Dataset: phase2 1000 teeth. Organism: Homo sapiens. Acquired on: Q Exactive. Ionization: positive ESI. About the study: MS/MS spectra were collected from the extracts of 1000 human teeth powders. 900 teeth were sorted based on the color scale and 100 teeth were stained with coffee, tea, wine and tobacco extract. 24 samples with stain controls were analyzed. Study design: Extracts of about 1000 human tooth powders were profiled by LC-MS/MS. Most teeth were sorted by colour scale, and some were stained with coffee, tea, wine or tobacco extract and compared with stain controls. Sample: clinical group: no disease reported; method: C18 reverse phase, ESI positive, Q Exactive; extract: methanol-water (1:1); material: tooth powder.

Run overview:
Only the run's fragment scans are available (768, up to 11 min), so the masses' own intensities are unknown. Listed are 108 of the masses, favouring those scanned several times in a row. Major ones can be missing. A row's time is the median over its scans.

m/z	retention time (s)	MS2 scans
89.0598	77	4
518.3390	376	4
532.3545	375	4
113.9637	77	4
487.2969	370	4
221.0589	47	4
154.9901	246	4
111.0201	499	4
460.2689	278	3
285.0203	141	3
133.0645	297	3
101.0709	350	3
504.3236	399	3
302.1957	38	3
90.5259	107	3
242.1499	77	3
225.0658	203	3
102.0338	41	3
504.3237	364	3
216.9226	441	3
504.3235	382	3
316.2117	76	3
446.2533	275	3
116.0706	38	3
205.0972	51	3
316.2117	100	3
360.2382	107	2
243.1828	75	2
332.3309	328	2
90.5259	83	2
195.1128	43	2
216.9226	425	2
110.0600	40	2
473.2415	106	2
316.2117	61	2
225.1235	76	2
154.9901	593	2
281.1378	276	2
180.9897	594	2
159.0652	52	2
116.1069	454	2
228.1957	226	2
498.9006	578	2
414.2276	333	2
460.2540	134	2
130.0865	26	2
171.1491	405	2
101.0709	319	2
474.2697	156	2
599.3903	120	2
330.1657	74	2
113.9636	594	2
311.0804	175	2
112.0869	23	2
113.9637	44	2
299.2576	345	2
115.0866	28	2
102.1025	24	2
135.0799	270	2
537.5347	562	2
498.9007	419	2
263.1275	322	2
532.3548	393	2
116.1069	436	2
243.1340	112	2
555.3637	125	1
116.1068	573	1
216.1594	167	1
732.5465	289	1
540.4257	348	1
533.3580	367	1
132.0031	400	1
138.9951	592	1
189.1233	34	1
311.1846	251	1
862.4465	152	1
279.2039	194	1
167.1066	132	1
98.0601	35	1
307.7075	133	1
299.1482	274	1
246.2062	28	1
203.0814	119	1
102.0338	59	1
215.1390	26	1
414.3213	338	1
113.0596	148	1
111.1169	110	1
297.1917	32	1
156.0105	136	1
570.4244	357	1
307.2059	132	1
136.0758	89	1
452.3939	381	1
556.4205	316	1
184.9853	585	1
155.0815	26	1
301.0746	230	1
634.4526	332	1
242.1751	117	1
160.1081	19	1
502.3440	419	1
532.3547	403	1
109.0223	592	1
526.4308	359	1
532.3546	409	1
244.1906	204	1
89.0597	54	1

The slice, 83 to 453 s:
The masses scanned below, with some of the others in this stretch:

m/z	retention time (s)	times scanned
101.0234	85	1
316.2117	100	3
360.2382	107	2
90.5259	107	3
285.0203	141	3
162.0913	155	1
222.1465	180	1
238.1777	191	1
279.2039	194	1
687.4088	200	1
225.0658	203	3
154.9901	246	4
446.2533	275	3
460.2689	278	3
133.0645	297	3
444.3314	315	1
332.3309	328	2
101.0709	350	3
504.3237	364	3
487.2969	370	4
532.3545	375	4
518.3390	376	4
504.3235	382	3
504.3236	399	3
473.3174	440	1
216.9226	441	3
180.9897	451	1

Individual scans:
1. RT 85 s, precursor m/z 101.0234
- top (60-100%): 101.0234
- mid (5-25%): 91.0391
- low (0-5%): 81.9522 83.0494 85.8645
Best ion formula, uncertain: C4H5O3+. This scan alone may not settle the call.

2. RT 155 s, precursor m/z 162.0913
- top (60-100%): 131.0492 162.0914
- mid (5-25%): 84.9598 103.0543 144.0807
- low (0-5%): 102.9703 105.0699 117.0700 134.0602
[M+H]+ of C10H11NO; best candidate, uncertain: N-methyl-3-phenylprop-2-enamide, CNC(=O)C=Cc1ccccc1. (p = 0.52).
Structure candidates for C10H11NO [M+H]+, most likely first: N-methyl-3-phenylprop-2-enamide, CNC(=O)C=Cc1ccccc1 0.52; not listed 0.48
Peaks: m/z 162.0914 C10H12NO+ precursor; m/z 144.0807 C10H10N+ (H2O lost); m/z 131.0492 C9H7O+ (CH5N lost); m/z 103.0543 C8H7+ (C2H5NO lost)

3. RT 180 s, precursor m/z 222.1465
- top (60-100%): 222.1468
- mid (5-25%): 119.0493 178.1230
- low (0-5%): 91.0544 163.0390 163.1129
Best ion formula, uncertain: C11H21NNaO2+.

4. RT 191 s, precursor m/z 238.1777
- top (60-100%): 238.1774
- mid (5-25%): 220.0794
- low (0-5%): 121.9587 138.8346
Composition C12H25NNaO2+; not identified further. This ion alone may not settle the call.

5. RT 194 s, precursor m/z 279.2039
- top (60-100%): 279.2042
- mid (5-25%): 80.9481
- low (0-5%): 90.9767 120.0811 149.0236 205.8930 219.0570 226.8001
Composition C14H28N2NaO2+; not identified further. This ion alone may not settle the call.

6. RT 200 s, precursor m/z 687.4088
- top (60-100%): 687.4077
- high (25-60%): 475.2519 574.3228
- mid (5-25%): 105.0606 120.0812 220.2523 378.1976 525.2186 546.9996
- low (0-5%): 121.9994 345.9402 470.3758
C33H56N6NaO8+; most likely C33H56N6O8 as [M+Na]+. No structure assigned. This scan alone may not settle the call. (p = 0.71).
Peaks: m/z 687.4077 C33H56N6NaO8+ precursor; m/z 121.9994 C4N3O2+; m/z 120.0812 C8H10N+

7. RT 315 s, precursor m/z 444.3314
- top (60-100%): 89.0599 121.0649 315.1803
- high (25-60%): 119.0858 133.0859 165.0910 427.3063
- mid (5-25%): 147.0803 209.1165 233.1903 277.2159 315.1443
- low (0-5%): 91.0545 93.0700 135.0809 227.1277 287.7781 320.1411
Likely CC(C)(C)CC(C)(C)c1ccc(OCCOCCOCCOCCOCCO)cc1 (C24H42O6, [M+NH4]+). (p = 0.76). Likely class: Benzene and substituted derivatives.
Structure candidates for C24H42O6 [M+NH4]+, most likely first: CC(C)(C)CC(C)(C)c1ccc(OCCOCCOCCOCCOCCO)cc1 0.76; not listed 0.24
Peaks: m/z 427.3063 C24H43O6+ (NH3 lost); m/z 315.1803 C16H27O6+ from *c1ccc(OCCOCCOCCOCCOCCO)cc1; m/z 233.1903 C16H25O+ from *CCOc1ccc(C(C)(C)CC(C)(C)C)cc1; m/z 209.1165 C12H17O3+; m/z 165.0910 C10H13O2+; m/z 147.0803 C10H11O+; m/z 121.0649 C8H9O+; m/z 119.0858 C9H11+; m/z 93.0700 C7H9+

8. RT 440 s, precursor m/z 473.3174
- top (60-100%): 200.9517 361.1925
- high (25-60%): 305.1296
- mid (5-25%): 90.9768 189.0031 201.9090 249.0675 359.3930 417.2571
Best ion formula, uncertain: C29H46O3P+. (p = 0.58).
Structure candidates for C29H45O3P [M+H]+, most likely first: bis(2,4-ditert-butylphenyl) methyl phosphite, COP(Oc1ccc(C(C)(C)C)cc1C(C)(C)C)Oc1ccc(C(C)(C)C)cc1C(C)(C)C 0.09; CC(C)(C)c1ccc(OP(C)(=O)Oc2ccc(C(C)(C)C)cc2C(C)(C)C)c(C(C)(C)C)c1 0.08; not listed 0.83
Peaks: m/z 417.2571 C25H38O3P+ (C4H8 lost); m/z 361.1925 C21H30O3P+; m/z 305.1296 C17H22O3P+; m/z 249.0675 C13H14O3P+

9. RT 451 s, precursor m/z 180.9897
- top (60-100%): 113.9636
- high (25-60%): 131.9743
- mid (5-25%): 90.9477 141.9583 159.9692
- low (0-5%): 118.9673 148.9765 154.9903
Likely inorganic or metal-containing ion. (p = 0.80)

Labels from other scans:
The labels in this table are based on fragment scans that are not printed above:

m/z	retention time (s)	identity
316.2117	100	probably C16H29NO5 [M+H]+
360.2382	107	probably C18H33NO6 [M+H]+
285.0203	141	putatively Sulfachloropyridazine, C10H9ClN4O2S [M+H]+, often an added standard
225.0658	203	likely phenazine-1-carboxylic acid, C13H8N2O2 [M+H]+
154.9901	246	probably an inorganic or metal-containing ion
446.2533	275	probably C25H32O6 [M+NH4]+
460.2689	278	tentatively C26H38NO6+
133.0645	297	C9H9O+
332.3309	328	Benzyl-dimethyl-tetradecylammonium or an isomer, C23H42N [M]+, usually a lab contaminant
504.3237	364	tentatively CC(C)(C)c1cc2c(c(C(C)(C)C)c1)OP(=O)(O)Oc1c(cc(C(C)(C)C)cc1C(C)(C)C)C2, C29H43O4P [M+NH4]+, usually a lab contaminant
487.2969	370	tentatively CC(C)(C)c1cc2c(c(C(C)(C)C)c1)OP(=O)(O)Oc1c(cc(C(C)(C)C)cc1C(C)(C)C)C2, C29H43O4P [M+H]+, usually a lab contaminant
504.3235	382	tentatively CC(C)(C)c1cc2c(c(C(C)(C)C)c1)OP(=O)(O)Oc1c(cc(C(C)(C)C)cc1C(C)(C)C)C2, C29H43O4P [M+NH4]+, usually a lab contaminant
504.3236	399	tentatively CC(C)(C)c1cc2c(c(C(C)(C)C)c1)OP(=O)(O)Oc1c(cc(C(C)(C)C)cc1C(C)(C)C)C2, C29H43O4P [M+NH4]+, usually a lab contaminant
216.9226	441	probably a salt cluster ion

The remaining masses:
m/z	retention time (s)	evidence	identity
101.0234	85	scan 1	tentatively C4H5O3+
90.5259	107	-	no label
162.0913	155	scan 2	tentatively N-methyl-3-phenylprop-2-enamide, C10H11NO [M+H]+
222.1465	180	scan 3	tentatively C11H21NNaO2+
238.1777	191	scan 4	probably C12H25NNaO2+
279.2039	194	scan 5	probably C14H28N2NaO2+
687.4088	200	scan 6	probably C33H56N6O8 [M+Na]+
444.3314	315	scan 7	likely CC(C)(C)CC(C)(C)c1ccc(OCCOCCOCCOCCOCCO)cc1, C24H42O6 [M+NH4]+, usually a lab contaminant
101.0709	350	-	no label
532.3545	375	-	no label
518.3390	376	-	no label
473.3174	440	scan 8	tentatively C29H46O3P+
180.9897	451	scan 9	probably an inorganic or metal-containing ion